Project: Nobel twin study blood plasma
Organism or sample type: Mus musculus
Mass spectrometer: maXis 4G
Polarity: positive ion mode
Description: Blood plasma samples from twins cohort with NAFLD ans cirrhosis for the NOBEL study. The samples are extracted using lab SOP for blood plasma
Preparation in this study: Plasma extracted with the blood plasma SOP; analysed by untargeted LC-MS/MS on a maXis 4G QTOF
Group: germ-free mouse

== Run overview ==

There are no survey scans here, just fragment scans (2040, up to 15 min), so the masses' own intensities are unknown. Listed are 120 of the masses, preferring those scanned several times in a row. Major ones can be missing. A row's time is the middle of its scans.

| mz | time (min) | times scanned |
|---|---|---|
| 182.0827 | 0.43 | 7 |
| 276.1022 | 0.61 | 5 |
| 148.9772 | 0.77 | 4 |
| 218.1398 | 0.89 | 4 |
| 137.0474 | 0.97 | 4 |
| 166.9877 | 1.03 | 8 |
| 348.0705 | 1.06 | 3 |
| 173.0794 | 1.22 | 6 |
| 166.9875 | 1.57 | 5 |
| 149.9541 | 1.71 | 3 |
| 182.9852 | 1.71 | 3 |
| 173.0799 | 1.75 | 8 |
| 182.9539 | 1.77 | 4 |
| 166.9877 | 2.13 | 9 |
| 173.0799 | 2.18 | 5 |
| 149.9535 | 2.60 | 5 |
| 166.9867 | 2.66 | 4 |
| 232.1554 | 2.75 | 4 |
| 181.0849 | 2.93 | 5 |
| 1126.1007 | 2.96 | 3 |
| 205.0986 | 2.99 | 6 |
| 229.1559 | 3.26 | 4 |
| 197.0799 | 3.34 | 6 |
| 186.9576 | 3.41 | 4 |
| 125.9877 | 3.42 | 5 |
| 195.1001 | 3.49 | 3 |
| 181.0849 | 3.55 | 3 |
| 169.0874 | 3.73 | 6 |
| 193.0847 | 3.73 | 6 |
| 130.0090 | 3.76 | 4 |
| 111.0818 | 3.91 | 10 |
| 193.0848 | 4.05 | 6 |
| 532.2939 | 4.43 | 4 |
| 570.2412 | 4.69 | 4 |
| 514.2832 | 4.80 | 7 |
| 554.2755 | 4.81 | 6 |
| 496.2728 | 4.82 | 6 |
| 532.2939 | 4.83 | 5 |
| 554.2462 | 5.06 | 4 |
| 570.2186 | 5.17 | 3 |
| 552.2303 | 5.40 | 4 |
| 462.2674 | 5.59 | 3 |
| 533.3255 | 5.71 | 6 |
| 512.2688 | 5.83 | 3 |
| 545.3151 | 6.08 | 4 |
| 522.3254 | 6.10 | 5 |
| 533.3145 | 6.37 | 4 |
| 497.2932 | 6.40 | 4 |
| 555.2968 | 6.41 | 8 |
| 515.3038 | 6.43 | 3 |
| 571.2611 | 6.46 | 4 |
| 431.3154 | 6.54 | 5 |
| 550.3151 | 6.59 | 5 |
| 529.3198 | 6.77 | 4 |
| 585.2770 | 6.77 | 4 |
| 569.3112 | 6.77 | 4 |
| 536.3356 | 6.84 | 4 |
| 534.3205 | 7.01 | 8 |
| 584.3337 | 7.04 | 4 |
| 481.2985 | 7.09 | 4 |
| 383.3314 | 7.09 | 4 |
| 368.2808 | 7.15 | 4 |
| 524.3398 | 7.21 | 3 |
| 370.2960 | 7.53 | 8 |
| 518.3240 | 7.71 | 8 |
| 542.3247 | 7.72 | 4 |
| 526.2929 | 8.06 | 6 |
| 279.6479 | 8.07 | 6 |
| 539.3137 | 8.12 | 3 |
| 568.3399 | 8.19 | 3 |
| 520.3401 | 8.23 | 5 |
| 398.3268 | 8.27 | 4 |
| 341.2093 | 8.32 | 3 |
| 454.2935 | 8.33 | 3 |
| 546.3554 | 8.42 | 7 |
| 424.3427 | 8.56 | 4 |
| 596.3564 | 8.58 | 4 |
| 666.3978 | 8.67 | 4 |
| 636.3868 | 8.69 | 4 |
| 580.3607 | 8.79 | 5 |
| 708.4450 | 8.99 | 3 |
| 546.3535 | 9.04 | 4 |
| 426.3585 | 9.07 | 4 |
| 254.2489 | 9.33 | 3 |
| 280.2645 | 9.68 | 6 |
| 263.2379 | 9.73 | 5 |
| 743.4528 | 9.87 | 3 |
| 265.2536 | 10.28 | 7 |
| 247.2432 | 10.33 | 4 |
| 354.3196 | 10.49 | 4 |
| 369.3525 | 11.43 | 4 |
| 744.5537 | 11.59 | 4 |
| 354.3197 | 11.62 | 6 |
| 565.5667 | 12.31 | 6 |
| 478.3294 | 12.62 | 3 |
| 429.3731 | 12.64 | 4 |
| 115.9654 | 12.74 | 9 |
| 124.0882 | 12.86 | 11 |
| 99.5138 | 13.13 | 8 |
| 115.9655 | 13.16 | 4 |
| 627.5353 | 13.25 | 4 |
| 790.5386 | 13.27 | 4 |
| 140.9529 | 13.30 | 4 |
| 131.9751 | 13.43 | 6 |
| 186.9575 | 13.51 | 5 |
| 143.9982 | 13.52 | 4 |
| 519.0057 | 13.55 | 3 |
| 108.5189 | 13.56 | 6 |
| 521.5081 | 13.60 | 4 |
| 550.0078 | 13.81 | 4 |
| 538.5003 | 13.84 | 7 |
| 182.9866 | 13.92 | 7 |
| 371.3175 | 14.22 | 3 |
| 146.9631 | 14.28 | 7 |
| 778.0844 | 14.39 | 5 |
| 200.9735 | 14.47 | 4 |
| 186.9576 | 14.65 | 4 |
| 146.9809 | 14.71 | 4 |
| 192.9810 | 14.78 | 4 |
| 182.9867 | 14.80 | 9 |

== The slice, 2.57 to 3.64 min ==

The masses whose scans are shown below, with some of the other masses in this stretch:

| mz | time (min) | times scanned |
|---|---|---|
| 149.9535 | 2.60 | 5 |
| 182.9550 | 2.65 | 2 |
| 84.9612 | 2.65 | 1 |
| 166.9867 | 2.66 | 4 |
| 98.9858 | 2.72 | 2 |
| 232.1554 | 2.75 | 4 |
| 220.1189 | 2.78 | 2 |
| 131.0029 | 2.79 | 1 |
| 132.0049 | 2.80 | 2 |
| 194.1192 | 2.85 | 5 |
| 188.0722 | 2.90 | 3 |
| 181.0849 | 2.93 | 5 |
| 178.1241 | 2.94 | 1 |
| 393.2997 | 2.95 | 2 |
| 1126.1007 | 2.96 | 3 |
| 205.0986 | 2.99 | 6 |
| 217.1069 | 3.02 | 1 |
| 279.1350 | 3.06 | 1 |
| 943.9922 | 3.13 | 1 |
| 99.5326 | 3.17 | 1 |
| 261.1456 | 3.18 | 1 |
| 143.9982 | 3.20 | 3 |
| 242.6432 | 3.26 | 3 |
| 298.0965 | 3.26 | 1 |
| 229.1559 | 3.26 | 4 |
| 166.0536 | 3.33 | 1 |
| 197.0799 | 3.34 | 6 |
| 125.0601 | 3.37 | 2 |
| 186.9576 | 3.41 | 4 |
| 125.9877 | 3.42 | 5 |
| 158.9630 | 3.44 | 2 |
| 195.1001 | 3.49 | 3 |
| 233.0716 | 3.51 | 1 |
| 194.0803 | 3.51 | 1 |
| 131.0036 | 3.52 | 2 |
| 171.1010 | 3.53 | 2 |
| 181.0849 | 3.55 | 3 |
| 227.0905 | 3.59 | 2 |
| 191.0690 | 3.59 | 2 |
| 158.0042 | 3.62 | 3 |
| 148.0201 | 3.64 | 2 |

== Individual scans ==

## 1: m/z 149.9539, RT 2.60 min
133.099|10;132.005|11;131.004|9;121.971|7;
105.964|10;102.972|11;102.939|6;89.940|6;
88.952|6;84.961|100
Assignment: Reads as inorganic or metal-containing ion.

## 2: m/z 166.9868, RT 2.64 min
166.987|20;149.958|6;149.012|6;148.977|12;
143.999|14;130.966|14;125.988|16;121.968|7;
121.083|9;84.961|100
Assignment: Reads as inorganic or metal-containing ion.

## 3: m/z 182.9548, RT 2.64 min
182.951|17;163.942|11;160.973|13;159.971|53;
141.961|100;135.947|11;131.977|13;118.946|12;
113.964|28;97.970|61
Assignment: Reads as inorganic or metal-containing ion.

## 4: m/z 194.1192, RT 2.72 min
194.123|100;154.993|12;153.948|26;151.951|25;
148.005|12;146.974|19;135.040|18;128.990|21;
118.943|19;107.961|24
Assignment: Reads as inorganic or metal-containing ion. This scan alone may not settle the call.

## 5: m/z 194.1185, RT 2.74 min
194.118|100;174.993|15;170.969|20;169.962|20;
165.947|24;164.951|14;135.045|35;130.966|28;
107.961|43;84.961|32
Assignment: Tentative composition C11H16NO2+. This scan alone may not settle the call. Some main peaks are unassigned, so the spectrum may be mixed.

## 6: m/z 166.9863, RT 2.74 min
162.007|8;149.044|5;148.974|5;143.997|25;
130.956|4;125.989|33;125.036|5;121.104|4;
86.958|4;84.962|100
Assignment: Reads as inorganic or metal-containing ion.

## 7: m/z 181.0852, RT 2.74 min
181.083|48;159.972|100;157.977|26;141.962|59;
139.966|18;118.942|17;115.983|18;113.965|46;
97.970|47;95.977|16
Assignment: Reads as inorganic or metal-containing ion.

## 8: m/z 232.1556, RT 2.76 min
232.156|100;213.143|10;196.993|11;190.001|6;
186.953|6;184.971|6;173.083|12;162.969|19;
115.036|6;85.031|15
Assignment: Tentative composition C11H22NO4+. This scan alone may not settle the call.

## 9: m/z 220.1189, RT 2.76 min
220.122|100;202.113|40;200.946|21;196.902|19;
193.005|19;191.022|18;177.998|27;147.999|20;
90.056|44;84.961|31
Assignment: By mass alone: 90.056 C3H8NO2+.

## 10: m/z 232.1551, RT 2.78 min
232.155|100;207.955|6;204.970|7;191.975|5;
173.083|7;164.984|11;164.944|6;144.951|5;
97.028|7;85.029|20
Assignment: Tentative composition C11H22NO4+. This scan alone may not settle the call.

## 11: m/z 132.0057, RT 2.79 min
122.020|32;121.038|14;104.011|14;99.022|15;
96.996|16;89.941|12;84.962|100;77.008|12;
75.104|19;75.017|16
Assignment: Mass differences fit CO to 104.011.

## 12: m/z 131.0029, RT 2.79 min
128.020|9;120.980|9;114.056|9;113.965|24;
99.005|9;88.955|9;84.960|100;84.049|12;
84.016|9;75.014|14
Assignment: Reads as inorganic or metal-containing ion.

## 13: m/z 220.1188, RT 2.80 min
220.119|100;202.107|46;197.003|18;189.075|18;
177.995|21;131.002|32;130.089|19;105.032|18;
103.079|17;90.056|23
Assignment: The ion is C9H18NO5+. This scan alone may not settle the call. Some main peaks are unassigned, so the spectrum may be mixed.

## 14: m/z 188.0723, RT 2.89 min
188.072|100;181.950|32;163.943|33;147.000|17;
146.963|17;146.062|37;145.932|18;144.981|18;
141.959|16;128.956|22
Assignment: Mass differences fit C2H2O to 146.062.

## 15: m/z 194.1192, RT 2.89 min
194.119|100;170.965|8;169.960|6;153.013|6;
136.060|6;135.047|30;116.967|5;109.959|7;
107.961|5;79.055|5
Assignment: Reads as inorganic or metal-containing ion. This scan alone may not settle the call.

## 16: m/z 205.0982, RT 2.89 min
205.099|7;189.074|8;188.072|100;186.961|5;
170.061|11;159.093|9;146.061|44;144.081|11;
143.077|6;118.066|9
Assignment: [M+H]+ of C11H12N2O2, probably Tryptophan, NC(Cc1c[nH]c2ccccc12)C(=O)O. Likely class: Indoles and derivatives. This scan alone may not settle the call.
Assigned peaks:
118.066 = C8H8N+ (*c1c[nH]c2ccccc12)
146.061 = C9H8NO+
159.093 = C10H11N2+ tryptophan immonium
170.061 = C11H8NO+
188.072 = C11H10NO2+
205.099 = precursor
Chance of each structure for C11H12N2O2 [M+H]+:
Tryptophan, NC(Cc1c[nH]c2ccccc12)C(=O)O 0.84
not listed 0.16

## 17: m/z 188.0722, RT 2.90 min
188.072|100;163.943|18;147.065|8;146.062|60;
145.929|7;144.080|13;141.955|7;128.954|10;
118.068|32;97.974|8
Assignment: Mass differences fit C2H2O to 146.062.

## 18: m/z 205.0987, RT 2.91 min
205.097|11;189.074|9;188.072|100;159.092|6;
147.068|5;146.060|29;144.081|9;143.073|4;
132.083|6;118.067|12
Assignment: [M+H]+ of C11H12N2O2, probably Tryptophan, NC(Cc1c[nH]c2ccccc12)C(=O)O. Likely class: Indoles and derivatives.
Assigned peaks:
118.067 = C8H8N+ (*c1c[nH]c2ccccc12)
144.081 = C10H10N+
159.092 = C10H11N2+ tryptophan immonium
188.072 = C11H10NO2+
205.097 = precursor
Chance of each structure for C11H12N2O2 [M+H]+:
Tryptophan, NC(Cc1c[nH]c2ccccc12)C(=O)O 0.84
not listed 0.16

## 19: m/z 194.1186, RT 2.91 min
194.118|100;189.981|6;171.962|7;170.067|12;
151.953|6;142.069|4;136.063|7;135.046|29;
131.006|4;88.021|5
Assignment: Tentative composition C11H16NO2+. This scan alone may not settle the call.

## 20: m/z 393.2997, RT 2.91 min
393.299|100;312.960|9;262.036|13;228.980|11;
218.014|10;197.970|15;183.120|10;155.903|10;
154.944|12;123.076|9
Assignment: Tentative composition C22H42NaO4+. This ion alone may not settle the call.

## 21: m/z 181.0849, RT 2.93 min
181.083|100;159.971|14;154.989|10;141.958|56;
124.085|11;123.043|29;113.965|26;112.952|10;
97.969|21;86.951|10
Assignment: Reads as inorganic or metal-containing ion. This scan alone may not settle the call.

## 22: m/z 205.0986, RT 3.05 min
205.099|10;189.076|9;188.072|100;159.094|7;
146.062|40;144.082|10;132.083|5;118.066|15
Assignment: [M+H]+ of Tryptophan (C11H12N2O2); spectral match. NC(Cc1c[nH]c2ccccc12)C(=O)O Could also be O=C(O)CNCc1c[nH]c2ccccc12. Compound class: Organoheterocyclic compounds / Indoles and derivatives.
Assigned peaks:
118.066 = C8H8N+
144.082 = C10H10N+
146.062 = C9H8NO+
188.072 = C11H10NO2+
205.099 = precursor

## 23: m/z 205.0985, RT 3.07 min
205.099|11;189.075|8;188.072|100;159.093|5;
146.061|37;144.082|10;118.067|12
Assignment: Neutral formula C11H12N2O2 ([M+H]+); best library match Tryptophan, SMILES NC(Cc1c[nH]c2ccccc12)C(=O)O. The isomer O=C(O)CNCc1c[nH]c2ccccc12 fits about as well. Compound class: Organoheterocyclic compounds > Indoles and derivatives.
Assigned peaks:
118.067 = C8H8N+
144.082 = C10H10N+
146.061 = C9H8NO+
159.093 = C10H11N2+
188.072 = C11H10NO2+
205.099 = precursor

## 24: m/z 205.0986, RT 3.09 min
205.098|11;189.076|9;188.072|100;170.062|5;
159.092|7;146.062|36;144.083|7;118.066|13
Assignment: [M+H]+ of C11H12N2O2, probably Tryptophan, NC(Cc1c[nH]c2ccccc12)C(=O)O. Likely class: Indoles and derivatives.
Assigned peaks:
118.066 = C8H8N+ (*c1c[nH]c2ccccc12)
144.083 = C10H10N+
146.062 = C9H8NO+
159.092 = C10H11N2+ tryptophan immonium
170.062 = C11H8NO+
188.072 = C11H10NO2+
205.098 = precursor
Chance of each structure for C11H12N2O2 [M+H]+:
Tryptophan, NC(Cc1c[nH]c2ccccc12)C(=O)O 0.84
not listed 0.16

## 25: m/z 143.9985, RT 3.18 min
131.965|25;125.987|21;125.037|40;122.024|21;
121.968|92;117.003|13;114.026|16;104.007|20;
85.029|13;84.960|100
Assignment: Reads as inorganic or metal-containing ion. This scan alone may not settle the call.

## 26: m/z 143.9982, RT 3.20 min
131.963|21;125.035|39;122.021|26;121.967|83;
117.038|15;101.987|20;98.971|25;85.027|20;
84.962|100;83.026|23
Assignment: Tentative composition C3H8Cl2NO+. This ion alone may not settle the call. Some main peaks are unassigned, so the spectrum may be mixed.

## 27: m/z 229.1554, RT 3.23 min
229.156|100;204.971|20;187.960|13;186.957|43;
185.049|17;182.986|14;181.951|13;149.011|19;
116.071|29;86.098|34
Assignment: The ion is C11H21N2O3+. This scan alone may not settle the call. Some main peaks are unassigned, so the spectrum may be mixed.

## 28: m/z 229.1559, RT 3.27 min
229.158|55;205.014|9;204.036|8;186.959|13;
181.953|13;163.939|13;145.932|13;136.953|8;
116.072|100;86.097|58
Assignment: Tentative composition C11H21N2O3+. Likely class: Carboxylic acids and derivatives.
Assigned peaks:
86.097 = C5H12N+
116.072 = C5H10NO2+
229.158 = precursor
Chance of each structure for C11H20N2O3 [M+H]+:
H-Ile-Pro-OH, CCC(C)C(N)C(=O)N1CCCC1C(=O)O 0.07
Leucylproline, CC(C)CC(N)C(=O)N1CCCC1C(=O)O 0.05
not listed 0.88

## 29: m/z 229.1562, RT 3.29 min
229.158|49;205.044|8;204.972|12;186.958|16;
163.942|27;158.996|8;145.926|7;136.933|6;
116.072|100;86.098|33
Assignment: C11H21N2O3+; most likely C11H20N2O3 as [M+H]+. No structure assigned. Likely class: Carboxylic acids and derivatives. This scan alone may not settle the call.
Assigned peaks:
116.072 = C5H10NO2+
229.158 = precursor
Chance of each structure for C11H20N2O3 [M+H]+:
H-Ile-Pro-OH, CCC(C)C(N)C(=O)N1CCCC1C(=O)O 0.17
Leucylproline, CC(C)CC(N)C(=O)N1CCCC1C(=O)O 0.13
not listed 0.70

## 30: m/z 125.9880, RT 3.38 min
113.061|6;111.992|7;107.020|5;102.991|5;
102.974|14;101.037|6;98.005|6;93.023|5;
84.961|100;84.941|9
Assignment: Reads as inorganic or metal-containing ion.

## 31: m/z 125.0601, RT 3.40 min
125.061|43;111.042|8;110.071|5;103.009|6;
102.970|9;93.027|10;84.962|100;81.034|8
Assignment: Tentative composition C7H9O2+. Possibly formed in the source. Some main peaks are unassigned, so the spectrum may be mixed.

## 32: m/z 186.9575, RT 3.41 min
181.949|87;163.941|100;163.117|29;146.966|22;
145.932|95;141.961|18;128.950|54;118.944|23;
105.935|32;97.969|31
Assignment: Reads as inorganic or metal-containing ion.

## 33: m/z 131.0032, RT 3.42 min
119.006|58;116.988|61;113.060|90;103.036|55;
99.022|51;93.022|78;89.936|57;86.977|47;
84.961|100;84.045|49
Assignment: Mass differences fit C2H6O to 84.961.

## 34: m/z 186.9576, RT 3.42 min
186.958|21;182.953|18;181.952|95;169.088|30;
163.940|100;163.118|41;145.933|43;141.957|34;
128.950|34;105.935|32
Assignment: Reads as inorganic or metal-containing ion.

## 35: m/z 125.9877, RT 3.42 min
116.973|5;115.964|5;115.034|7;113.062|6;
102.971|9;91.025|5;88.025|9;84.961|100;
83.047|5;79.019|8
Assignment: Reads as inorganic or metal-containing ion.

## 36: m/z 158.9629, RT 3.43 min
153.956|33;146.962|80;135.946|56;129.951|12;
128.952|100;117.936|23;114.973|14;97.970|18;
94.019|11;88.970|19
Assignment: Reads as salt cluster ion.

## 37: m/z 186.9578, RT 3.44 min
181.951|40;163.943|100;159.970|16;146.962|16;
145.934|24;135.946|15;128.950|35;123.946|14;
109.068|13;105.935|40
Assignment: Reads as inorganic or metal-containing ion.

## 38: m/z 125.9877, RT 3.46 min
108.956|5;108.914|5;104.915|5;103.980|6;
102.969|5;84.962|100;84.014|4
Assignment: Reads as inorganic or metal-containing ion.

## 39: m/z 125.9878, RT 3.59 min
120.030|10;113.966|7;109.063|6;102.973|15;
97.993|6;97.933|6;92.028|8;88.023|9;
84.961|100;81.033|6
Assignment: Unassigned.

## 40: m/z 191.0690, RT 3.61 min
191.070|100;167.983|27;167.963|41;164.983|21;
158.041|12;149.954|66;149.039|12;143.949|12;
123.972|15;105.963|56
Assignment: Reads as inorganic or metal-containing ion. This scan alone may not settle the call.

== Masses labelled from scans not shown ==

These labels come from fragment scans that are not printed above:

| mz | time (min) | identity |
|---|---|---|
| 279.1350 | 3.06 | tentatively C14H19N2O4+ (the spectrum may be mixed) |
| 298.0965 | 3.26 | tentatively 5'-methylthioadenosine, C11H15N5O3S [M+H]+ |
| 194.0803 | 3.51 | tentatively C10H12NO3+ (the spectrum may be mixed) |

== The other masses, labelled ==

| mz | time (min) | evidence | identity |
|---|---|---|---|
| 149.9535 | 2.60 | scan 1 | probably an inorganic or metal-containing ion |
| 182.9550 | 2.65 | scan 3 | probably an inorganic or metal-containing ion |
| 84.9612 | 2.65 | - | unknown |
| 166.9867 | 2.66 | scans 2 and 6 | probably an inorganic or metal-containing ion |
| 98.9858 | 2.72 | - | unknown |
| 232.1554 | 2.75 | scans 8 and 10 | tentatively C11H22NO4+ |
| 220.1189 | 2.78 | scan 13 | probably C9H18NO5+ (the spectrum may be mixed) |
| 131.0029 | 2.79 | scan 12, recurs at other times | probably an inorganic or metal-containing ion (perhaps background, or a peak's tail) |
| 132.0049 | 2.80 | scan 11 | unknown |
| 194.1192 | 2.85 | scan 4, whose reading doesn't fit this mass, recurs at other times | unknown (perhaps background, or a peak's tail) |
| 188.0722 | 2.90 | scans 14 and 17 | unknown |
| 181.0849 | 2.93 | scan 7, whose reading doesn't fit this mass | unknown |
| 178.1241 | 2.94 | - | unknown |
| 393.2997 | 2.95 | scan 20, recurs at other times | tentatively C22H42NaO4+ (perhaps background, or a peak's tail) |
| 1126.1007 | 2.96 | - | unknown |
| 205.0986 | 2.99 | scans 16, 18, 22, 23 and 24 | likely Tryptophan, C11H12N2O2 [M+H]+ |
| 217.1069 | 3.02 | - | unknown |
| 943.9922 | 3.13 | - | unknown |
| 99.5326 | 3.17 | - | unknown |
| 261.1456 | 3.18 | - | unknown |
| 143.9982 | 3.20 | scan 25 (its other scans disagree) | probably an inorganic or metal-containing ion |
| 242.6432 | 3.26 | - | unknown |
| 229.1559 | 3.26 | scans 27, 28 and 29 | probably C11H20N2O3 [M+H]+ |
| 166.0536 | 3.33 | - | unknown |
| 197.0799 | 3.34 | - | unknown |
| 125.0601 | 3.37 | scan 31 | tentatively C7H9O2+ (the spectrum may be mixed) |
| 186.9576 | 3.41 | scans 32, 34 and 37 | probably an inorganic or metal-containing ion |
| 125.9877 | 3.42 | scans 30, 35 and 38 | probably an inorganic or metal-containing ion |
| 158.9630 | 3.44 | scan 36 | probably a salt cluster ion |
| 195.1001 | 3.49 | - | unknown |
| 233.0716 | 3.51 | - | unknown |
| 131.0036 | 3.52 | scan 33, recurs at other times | unknown (perhaps background, or a peak's tail) |
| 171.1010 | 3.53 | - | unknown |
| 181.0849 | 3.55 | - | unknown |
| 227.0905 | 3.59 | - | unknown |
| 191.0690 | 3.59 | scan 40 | probably an inorganic or metal-containing ion |
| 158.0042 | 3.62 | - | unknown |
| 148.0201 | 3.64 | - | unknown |